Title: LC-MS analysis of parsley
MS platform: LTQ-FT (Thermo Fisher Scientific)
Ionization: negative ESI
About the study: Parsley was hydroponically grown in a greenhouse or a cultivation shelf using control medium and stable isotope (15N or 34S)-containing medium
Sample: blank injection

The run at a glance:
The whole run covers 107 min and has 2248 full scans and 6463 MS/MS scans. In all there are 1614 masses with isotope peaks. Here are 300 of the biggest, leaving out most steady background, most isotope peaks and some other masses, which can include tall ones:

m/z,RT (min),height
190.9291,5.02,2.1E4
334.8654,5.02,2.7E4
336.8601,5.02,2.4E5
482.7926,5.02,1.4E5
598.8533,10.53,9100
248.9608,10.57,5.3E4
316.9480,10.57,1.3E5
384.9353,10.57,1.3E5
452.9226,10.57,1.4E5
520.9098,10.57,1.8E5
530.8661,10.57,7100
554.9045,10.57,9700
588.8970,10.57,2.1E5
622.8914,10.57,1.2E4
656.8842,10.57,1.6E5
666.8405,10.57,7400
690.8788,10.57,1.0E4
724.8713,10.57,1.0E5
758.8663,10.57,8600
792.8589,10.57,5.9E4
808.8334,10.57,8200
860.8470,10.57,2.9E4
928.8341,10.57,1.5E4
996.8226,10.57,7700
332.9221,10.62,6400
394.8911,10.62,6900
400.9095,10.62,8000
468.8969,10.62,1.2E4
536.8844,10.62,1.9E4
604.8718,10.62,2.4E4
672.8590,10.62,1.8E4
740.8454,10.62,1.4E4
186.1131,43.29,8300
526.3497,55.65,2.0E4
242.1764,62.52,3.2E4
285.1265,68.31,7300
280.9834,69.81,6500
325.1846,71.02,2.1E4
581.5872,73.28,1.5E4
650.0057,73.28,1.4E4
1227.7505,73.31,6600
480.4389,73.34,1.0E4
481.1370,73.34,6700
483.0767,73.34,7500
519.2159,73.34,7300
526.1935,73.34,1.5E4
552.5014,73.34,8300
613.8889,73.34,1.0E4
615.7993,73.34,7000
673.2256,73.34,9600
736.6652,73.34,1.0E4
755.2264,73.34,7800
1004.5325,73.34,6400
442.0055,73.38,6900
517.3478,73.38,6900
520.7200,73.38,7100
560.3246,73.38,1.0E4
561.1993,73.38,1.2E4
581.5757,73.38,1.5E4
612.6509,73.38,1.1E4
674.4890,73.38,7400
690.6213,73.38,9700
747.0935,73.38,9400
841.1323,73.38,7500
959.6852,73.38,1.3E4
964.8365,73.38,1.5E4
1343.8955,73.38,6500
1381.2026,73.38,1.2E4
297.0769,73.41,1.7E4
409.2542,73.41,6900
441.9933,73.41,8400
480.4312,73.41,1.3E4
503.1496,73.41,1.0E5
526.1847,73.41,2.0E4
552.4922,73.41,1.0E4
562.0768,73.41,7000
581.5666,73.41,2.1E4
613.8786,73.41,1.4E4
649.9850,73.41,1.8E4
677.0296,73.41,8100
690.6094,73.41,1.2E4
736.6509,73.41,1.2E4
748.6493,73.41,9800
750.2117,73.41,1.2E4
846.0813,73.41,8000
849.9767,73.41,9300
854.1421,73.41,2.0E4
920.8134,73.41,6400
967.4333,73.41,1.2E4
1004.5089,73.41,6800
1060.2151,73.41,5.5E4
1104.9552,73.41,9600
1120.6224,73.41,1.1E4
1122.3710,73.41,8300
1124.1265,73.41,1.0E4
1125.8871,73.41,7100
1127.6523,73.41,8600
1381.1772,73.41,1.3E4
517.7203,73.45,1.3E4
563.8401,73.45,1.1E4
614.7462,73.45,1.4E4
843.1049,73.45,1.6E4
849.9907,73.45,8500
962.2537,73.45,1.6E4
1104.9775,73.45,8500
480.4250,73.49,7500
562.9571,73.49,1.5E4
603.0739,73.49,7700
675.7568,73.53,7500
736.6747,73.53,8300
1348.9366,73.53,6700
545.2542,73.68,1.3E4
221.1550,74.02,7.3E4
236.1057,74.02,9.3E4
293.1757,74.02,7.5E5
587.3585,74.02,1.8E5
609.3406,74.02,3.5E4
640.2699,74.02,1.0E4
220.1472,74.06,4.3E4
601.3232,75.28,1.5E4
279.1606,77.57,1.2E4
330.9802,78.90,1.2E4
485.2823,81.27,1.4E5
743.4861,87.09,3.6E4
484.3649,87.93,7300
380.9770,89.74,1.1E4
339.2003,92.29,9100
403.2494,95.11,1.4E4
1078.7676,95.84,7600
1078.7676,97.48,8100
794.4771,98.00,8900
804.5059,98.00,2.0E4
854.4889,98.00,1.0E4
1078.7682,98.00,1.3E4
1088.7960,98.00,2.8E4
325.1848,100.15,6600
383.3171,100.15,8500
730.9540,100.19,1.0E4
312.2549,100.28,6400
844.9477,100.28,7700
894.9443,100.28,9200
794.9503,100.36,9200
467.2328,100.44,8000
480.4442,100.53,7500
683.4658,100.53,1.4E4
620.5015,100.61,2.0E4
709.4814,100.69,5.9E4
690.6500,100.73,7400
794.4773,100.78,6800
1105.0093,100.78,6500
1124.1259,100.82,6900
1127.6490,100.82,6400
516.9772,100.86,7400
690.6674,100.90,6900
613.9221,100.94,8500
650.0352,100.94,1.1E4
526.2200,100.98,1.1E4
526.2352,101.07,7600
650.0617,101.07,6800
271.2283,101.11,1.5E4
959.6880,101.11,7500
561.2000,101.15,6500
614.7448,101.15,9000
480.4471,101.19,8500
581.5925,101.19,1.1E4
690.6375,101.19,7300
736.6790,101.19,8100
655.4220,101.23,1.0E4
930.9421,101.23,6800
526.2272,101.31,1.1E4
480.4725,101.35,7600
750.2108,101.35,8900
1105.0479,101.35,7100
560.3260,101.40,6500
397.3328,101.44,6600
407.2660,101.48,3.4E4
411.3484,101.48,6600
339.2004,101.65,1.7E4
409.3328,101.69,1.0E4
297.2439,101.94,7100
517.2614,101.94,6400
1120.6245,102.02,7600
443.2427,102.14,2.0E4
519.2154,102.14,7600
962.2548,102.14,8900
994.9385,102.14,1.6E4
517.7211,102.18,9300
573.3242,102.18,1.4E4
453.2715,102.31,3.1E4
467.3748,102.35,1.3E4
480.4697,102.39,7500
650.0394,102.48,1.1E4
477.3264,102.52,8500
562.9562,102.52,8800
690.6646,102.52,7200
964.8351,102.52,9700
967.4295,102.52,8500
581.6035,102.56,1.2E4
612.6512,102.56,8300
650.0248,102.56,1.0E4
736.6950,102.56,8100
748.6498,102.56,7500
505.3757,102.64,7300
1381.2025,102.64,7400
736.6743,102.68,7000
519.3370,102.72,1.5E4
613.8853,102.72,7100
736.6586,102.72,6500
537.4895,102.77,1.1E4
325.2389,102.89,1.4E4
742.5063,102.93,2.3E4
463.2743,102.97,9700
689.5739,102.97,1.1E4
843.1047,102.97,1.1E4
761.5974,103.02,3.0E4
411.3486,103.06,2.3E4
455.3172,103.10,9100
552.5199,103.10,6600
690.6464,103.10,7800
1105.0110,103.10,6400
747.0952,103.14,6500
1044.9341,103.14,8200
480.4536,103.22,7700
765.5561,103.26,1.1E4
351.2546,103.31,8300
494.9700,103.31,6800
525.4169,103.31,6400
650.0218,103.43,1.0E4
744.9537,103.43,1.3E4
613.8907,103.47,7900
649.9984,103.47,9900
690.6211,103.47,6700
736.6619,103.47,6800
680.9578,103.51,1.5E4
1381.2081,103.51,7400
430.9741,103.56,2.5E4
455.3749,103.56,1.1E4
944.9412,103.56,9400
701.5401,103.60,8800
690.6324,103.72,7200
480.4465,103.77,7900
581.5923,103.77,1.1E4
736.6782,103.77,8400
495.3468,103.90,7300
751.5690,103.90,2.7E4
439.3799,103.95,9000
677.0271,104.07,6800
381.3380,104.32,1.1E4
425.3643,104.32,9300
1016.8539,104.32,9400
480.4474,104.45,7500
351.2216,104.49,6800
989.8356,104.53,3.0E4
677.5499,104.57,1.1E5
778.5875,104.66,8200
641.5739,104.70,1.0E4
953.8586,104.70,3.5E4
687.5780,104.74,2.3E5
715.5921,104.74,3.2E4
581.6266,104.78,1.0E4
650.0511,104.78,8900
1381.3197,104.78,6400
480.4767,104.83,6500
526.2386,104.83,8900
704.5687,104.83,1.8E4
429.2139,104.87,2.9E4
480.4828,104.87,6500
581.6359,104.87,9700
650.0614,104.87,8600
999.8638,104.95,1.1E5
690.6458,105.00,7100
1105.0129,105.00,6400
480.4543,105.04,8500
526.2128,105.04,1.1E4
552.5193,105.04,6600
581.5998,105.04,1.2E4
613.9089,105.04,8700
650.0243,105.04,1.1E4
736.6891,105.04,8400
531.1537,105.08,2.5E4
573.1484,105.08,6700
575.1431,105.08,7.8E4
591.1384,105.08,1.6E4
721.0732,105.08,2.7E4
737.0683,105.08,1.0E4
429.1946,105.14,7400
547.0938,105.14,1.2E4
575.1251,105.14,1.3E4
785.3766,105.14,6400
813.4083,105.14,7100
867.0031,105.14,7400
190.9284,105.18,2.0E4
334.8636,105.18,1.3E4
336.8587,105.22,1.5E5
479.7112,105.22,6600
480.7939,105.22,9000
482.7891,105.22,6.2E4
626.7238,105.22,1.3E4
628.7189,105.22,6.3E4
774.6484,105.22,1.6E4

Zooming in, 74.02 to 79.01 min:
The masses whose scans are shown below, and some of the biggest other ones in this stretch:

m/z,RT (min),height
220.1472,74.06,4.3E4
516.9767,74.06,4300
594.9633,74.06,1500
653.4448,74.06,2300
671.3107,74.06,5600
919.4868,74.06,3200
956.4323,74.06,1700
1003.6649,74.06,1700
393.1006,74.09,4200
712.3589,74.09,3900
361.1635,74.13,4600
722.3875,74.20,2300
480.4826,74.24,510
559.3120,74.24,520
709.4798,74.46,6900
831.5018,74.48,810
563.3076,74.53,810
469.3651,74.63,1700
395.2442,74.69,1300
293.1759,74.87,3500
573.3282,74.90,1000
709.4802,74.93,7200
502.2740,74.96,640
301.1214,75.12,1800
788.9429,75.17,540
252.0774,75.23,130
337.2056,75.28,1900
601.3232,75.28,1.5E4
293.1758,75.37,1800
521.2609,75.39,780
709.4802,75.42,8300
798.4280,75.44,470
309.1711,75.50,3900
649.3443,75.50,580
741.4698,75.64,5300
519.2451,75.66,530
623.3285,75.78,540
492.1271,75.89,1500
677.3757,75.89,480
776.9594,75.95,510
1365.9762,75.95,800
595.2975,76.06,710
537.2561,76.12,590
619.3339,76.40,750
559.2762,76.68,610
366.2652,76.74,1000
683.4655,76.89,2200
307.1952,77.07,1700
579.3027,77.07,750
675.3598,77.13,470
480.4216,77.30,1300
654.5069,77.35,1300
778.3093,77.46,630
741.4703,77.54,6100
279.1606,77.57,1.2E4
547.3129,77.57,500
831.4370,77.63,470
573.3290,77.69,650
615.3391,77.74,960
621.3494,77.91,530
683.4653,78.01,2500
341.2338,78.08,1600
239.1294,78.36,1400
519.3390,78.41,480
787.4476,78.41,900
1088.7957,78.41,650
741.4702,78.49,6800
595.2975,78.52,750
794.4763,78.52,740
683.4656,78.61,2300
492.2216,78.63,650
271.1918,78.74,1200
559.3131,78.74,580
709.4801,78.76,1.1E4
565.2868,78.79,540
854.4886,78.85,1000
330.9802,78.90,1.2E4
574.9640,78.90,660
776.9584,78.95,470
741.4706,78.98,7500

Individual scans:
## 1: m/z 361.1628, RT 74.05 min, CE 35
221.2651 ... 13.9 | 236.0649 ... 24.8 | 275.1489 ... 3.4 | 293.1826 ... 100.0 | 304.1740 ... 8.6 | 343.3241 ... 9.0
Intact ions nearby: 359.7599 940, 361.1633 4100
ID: Best ion formula, uncertain: C18H26NaO6-. This ion alone may not settle the call. Some main peaks are unassigned, so the spectrum may be mixed.

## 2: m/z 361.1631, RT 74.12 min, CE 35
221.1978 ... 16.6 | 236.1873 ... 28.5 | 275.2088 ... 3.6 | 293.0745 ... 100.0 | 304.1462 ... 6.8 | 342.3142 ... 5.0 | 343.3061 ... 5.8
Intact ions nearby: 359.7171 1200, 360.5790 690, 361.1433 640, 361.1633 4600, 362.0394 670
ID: Best ion formula, uncertain: C18H26NaO6-. This ion alone may not settle the call. Some main peaks are unassigned, so the spectrum may be mixed.

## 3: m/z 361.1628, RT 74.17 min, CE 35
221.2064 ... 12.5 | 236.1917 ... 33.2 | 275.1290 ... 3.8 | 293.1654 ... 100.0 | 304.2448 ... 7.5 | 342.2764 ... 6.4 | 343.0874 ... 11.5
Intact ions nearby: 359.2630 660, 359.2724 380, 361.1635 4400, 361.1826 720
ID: Best ion formula, uncertain: C16H21N6O4-. Some main peaks are unassigned, so the spectrum may be mixed.

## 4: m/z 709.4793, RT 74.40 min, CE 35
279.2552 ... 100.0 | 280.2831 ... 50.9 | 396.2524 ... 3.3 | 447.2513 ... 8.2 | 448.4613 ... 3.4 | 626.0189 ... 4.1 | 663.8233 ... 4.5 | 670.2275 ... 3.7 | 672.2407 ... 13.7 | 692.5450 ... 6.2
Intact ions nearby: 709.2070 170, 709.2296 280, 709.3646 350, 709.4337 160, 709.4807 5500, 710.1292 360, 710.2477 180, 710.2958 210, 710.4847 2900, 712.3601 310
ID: Best ion formula, uncertain: C40H70O8P-. A better scan would help confirm this. Some main peaks are unassigned, so the spectrum may be mixed.

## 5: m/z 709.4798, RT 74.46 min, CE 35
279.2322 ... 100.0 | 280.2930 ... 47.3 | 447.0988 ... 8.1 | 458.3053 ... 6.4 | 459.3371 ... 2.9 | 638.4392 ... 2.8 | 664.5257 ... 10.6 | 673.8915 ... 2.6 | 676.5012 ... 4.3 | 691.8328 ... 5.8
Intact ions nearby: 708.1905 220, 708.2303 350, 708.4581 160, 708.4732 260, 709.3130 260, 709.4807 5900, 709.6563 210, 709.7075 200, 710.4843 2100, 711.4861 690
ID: Ion C40H70O8P-, likely [M-H]- of C40H71O8P; structure open.
Ranked candidates for C40H71O8P [M-H]-: 14% CCCCC=CCC=CCCCCCCCC(=O)OCC(COP(=O)(O)OCC)OC(=O)CCCCCCCC=CCC=CCCCCC | 6% CCCCCC=CCC=CCCCCCCCC(=O)OCC(COP(=O)(O)OC)OC(=O)CCCCCCCC=CCC=CCCCCC | 5% CCCC=CCC=CCCCCCCCC(=O)OCC(COP(=O)(O)OCCC)OC(=O)CCCCCCCC=CCC=CCCCCC | 75% none of these
Peak formulas, by exact mass: 279.2322 = C18H31O2-

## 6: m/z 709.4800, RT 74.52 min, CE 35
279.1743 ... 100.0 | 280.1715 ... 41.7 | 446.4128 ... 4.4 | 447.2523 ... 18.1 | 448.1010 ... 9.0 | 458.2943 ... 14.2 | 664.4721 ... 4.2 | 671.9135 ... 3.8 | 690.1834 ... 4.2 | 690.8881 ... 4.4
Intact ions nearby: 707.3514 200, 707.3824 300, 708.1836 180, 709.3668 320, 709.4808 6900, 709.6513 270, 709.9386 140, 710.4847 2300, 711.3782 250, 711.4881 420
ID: Best ion formula, uncertain: C40H70O8P-. A better scan would help confirm this.
Ranked candidates for C40H71O8P [M-H]-: 9% CCCCC=CCC=CCCCCCCCC(=O)OCC(COP(=O)(O)OCC)OC(=O)CCCCCCCC=CCC=CCCCCC | 4% CCCCCC=CCC=CCCCCCCCC(=O)OCC(COP(=O)(O)OC)OC(=O)CCCCCCCC=CCC=CCCCCC | 3% CCCC=CCC=CCCCCCCCC(=O)OCC(COP(=O)(O)OCCC)OC(=O)CCCCCCCC=CCC=CCCCCC | 84% none of these
Peak formulas, by exact mass: 458.2943 = C28H43O3P-• | 447.2523 = C22H40O7P-

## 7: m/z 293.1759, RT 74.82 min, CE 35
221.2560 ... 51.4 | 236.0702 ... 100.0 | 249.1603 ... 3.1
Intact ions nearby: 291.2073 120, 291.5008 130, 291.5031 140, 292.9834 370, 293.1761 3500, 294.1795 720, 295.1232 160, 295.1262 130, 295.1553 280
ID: Best ion formula, uncertain: C17H25O4-. Some main peaks are unassigned, so the spectrum may be mixed.

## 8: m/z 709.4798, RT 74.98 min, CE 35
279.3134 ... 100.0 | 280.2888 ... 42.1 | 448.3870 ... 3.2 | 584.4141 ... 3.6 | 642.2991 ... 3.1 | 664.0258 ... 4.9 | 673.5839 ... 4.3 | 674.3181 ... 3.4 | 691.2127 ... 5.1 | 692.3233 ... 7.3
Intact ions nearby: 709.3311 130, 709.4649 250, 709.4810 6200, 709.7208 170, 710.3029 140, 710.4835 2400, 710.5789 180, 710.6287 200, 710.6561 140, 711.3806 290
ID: Ion formula C40H70O8P-; adduct and structure open. A better scan would help confirm this. Some main peaks are unassigned, so the spectrum may be mixed.

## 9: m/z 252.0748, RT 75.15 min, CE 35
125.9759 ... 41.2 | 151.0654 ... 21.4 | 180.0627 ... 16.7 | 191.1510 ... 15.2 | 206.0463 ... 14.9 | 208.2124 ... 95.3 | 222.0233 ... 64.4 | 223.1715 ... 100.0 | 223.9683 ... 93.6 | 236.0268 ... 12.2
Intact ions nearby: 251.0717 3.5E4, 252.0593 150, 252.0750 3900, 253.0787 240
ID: Best ion formula, uncertain: C16H11O3-. What was isolated is the M+1 isotope of that ion.

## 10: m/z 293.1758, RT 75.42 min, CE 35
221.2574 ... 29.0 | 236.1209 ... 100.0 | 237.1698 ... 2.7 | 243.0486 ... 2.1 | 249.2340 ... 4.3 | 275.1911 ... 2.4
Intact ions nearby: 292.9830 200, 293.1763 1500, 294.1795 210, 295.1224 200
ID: Best ion formula, uncertain: C17H25O4-.

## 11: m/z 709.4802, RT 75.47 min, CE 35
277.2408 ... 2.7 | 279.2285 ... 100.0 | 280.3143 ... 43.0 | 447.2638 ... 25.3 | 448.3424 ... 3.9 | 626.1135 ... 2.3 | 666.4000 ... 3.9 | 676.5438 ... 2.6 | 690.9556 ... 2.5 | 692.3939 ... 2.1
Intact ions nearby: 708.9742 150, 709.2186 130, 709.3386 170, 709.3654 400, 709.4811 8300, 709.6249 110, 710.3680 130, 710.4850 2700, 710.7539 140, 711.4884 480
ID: Formula candidates: C42H65N2O7- 0.35. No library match.

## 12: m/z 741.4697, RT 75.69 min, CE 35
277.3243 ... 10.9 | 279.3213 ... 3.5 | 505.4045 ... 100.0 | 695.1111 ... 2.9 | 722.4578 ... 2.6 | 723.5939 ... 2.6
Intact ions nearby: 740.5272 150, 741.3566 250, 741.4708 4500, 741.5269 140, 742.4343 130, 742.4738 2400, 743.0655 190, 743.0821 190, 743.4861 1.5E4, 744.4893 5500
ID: Formula candidates: C40H70O10P- 0.34; C42H65N2O9- 0.13. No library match.

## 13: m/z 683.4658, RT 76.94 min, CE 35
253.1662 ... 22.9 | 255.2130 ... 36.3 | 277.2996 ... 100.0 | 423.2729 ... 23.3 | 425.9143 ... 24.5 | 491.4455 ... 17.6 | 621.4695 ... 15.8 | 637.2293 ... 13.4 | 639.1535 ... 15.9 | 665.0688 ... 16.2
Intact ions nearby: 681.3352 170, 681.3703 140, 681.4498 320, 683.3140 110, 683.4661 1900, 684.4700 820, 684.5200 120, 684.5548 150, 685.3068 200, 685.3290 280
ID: Best ion formula, uncertain: C38H68O8P-. A better scan would help confirm this. Some main peaks are unassigned, so the spectrum may be mixed.

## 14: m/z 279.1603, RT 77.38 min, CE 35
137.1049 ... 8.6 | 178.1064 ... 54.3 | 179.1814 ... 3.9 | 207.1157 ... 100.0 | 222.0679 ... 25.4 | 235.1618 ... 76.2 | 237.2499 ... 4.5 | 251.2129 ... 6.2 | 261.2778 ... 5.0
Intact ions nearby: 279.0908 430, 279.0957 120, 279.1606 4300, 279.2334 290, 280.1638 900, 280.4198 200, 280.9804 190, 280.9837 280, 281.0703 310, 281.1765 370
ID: Best ion formula, uncertain: C16H23O4-. Some main peaks are unassigned, so the spectrum may be mixed.

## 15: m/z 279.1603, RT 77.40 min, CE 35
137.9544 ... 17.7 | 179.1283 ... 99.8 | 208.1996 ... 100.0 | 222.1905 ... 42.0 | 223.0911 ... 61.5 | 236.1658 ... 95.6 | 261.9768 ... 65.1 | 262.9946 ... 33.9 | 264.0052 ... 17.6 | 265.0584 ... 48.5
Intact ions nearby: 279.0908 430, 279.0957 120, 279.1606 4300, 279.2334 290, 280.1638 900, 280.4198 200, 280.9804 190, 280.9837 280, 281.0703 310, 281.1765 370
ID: Best ion formula, uncertain: C16H23O4-. A better scan would help confirm this. Some main peaks are unassigned, so the spectrum may be mixed.

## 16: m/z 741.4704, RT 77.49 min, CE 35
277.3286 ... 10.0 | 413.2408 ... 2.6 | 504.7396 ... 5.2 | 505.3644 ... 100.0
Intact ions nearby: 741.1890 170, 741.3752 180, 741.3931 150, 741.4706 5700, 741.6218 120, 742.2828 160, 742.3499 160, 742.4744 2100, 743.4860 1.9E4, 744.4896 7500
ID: Formula candidates: C40H70O10P- 0.81. The first would be C40H71O10P as [M-H]-. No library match.

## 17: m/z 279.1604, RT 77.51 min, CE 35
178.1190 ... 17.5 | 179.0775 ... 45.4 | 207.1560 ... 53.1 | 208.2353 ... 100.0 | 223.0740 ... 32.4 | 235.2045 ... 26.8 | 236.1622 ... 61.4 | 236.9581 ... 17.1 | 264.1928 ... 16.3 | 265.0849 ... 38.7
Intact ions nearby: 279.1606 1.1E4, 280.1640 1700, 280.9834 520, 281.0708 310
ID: Best ion formula, uncertain: C16H23O4-. Some main peaks are unassigned, so the spectrum may be mixed.

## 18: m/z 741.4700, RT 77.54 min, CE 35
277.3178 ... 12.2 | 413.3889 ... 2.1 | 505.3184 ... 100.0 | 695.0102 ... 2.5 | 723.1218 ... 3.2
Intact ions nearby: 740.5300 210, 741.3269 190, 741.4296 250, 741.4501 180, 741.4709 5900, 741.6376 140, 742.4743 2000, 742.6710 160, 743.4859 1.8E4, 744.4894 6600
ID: Formula candidates: C42H65N2O9- 0.18. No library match.

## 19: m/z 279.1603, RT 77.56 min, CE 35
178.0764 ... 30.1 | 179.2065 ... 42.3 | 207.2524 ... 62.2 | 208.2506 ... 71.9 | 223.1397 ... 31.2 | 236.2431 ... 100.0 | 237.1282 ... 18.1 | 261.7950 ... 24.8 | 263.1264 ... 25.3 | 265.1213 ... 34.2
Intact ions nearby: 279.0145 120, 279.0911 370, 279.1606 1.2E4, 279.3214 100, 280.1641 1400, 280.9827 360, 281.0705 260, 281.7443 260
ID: Best ion formula, uncertain: C16H23O4-. Some main peaks are unassigned, so the spectrum may be mixed.

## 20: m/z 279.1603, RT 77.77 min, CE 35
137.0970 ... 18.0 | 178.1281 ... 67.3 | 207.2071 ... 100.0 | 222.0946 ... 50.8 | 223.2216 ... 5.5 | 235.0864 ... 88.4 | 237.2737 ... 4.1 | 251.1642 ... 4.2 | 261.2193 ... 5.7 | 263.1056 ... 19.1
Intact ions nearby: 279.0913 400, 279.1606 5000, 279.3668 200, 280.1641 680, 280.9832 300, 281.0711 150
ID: Best ion formula, uncertain: C16H23O4-. A better scan would help confirm this. Some main peaks are unassigned, so the spectrum may be mixed.

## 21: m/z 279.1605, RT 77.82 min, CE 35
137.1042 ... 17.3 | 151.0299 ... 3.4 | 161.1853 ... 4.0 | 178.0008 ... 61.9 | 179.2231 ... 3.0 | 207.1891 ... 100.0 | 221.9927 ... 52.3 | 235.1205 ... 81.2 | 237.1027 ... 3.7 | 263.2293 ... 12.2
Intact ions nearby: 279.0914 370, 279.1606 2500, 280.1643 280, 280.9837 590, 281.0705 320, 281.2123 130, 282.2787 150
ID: Best ion formula, uncertain: C16H23O4-. A better scan would help confirm this. Some main peaks are unassigned, so the spectrum may be mixed.

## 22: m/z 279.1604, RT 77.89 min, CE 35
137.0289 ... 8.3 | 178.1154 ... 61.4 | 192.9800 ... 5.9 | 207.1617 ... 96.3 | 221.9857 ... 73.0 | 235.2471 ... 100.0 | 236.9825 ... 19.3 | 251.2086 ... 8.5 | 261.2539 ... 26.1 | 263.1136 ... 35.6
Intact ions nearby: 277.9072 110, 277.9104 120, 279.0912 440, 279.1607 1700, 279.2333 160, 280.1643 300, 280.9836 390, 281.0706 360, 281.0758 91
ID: Best ion formula, uncertain: C16H23O4-. A better scan would help confirm this. Some main peaks are unassigned, so the spectrum may be mixed.

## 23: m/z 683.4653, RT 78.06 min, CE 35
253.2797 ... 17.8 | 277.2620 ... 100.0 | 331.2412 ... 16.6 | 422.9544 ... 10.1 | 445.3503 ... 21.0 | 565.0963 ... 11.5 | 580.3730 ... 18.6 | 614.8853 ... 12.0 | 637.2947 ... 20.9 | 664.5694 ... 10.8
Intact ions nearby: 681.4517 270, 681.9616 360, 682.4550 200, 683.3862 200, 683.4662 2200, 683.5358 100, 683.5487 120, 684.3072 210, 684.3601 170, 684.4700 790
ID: Best ion formula, uncertain: C38H68O8P-. This ion alone may not settle the call. Some main peaks are unassigned, so the spectrum may be mixed.

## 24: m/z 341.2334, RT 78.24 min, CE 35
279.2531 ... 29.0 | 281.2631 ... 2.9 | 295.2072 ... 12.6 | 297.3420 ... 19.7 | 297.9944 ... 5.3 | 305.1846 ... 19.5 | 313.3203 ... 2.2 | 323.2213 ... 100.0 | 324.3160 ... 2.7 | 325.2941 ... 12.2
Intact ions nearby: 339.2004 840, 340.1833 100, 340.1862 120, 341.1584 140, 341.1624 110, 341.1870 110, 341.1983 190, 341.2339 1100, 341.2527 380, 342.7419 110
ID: Best ion formula, uncertain: C19H33O5-.

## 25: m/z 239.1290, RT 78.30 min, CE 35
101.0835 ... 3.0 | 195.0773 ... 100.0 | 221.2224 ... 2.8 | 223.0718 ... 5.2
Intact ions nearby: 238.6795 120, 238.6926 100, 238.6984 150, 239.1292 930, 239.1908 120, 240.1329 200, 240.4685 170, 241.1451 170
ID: Best ion formula, uncertain: C13H19O4-. Some main peaks are unassigned, so the spectrum may be mixed.

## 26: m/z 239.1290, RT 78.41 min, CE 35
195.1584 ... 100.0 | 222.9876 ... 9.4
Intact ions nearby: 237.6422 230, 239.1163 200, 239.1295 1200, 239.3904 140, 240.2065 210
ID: Best ion formula, uncertain: C13H19O4-. A better scan would help confirm this. Some main peaks are unassigned, so the spectrum may be mixed.

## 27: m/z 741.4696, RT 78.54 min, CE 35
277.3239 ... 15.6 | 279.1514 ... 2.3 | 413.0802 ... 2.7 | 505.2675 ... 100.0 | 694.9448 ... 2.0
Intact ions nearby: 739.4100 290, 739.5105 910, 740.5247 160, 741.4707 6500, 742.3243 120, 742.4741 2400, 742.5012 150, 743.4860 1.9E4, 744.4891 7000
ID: Formula candidates: C42H65N2O9- 0.22. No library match.

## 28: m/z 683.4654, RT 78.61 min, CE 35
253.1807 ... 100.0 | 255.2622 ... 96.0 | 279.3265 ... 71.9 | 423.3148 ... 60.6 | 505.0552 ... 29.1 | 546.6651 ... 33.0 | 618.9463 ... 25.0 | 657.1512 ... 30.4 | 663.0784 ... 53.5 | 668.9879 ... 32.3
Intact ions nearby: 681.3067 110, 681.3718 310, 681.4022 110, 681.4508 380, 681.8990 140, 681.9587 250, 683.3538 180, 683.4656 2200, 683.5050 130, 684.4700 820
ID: Best ion formula, uncertain: C38H68O8P-. Some main peaks are unassigned, so the spectrum may be mixed.

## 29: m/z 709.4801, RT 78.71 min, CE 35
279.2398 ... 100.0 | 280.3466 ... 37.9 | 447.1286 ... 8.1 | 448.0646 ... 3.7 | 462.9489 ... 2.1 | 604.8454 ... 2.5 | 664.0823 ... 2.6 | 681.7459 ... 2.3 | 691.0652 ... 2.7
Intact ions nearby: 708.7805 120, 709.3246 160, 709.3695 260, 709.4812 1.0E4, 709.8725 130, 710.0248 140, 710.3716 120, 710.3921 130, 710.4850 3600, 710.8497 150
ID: Best ion formula, uncertain: C40H70O8P-. A better scan would help confirm this. Some main peaks are unassigned, so the spectrum may be mixed.

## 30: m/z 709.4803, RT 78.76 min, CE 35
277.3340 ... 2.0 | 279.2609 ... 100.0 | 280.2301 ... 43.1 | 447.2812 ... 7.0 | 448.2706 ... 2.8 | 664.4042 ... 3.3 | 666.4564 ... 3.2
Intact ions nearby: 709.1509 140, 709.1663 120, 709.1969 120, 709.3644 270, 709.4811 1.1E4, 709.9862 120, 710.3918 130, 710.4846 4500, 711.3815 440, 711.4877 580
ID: Best ion formula, uncertain: C40H70O8P-. A better scan would help confirm this. Some main peaks are unassigned, so the spectrum may be mixed.

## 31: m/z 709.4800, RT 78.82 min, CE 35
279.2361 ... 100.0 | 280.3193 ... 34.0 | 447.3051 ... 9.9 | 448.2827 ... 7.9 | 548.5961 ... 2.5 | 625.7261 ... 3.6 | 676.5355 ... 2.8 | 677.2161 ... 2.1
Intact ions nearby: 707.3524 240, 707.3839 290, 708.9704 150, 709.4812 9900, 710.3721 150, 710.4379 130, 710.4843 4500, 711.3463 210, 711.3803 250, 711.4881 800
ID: Best ion formula, uncertain: C40H70O8P-. Some main peaks are unassigned, so the spectrum may be mixed.

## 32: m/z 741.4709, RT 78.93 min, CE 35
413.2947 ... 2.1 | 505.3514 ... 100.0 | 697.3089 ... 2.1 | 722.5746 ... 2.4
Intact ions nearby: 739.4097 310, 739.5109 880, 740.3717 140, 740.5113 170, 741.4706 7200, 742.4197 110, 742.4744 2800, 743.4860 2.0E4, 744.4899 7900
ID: Formula candidates: C42H65N2O9- 0.09. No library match.

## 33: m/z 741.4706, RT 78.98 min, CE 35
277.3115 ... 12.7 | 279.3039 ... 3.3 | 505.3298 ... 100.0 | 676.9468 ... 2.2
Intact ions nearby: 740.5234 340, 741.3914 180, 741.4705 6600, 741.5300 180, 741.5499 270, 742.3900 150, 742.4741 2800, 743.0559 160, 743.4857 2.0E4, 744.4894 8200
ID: Best ion formula, uncertain: C40H70O10P-.
Peak formulas, by exact mass: 505.3298 = C26H50O7P-

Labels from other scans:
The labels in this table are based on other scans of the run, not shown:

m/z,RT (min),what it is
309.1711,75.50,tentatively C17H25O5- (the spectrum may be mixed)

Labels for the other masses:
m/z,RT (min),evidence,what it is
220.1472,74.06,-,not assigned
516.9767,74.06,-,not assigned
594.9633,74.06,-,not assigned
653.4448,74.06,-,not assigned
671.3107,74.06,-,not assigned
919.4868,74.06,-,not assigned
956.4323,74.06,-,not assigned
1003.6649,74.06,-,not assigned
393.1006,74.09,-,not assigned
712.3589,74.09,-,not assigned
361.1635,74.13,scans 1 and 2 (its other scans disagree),tentatively C18H26NaO6- (the spectrum may be mixed)
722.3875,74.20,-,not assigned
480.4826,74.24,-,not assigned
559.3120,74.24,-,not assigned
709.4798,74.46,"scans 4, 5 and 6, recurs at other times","probably C40H71O8P [M-H]- (perhaps background, or a peak's tail)"
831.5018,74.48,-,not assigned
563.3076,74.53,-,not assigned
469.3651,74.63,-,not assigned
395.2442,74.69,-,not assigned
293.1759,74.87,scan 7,tentatively C17H25O4- (the spectrum may be mixed)
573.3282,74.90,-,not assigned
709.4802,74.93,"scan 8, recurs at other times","probably C40H70O8P- (the spectrum may be mixed) (perhaps background, or a peak's tail)"
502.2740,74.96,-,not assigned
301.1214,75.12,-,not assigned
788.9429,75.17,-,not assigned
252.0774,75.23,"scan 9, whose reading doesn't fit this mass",not assigned
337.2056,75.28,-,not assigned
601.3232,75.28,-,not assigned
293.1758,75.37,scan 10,tentatively C17H25O4-
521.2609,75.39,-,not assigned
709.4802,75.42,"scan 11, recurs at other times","not assigned (perhaps background, or a peak's tail)"
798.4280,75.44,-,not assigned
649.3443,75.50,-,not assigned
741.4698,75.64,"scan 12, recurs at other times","not assigned (perhaps background, or a peak's tail)"
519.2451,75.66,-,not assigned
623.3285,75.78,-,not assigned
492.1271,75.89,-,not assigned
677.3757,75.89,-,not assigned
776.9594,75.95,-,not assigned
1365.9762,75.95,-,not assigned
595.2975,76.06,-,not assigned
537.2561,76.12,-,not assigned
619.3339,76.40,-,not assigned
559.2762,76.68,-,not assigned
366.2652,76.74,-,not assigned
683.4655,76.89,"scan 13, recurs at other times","tentatively C38H68O8P- (the spectrum may be mixed) (perhaps background, or a peak's tail)"
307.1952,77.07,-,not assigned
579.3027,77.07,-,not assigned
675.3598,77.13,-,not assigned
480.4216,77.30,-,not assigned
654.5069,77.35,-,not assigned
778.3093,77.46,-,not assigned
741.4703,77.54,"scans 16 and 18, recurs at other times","not assigned (perhaps background, or a peak's tail)"
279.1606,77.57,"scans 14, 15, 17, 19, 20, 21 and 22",tentatively C16H23O4- (the spectrum may be mixed)
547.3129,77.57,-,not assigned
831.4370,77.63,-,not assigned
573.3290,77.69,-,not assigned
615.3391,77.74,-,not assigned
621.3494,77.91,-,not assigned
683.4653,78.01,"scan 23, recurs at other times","tentatively C38H68O8P- (the spectrum may be mixed) (perhaps background, or a peak's tail)"
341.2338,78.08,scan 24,tentatively C19H33O5-
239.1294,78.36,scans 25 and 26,tentatively C13H19O4- (the spectrum may be mixed)
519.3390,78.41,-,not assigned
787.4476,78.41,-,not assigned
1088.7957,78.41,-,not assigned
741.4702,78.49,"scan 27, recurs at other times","not assigned (perhaps background, or a peak's tail)"
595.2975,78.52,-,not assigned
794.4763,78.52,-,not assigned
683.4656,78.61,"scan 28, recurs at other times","tentatively C38H68O8P- (the spectrum may be mixed) (perhaps background, or a peak's tail)"
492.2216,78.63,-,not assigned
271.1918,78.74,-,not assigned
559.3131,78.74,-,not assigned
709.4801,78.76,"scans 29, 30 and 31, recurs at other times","tentatively C40H70O8P- (the spectrum may be mixed) (perhaps background, or a peak's tail)"
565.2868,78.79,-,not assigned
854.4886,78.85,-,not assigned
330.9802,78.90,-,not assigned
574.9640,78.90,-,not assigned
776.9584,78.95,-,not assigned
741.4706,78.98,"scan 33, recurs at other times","tentatively C40H70O10P- (perhaps background, or a peak's tail)"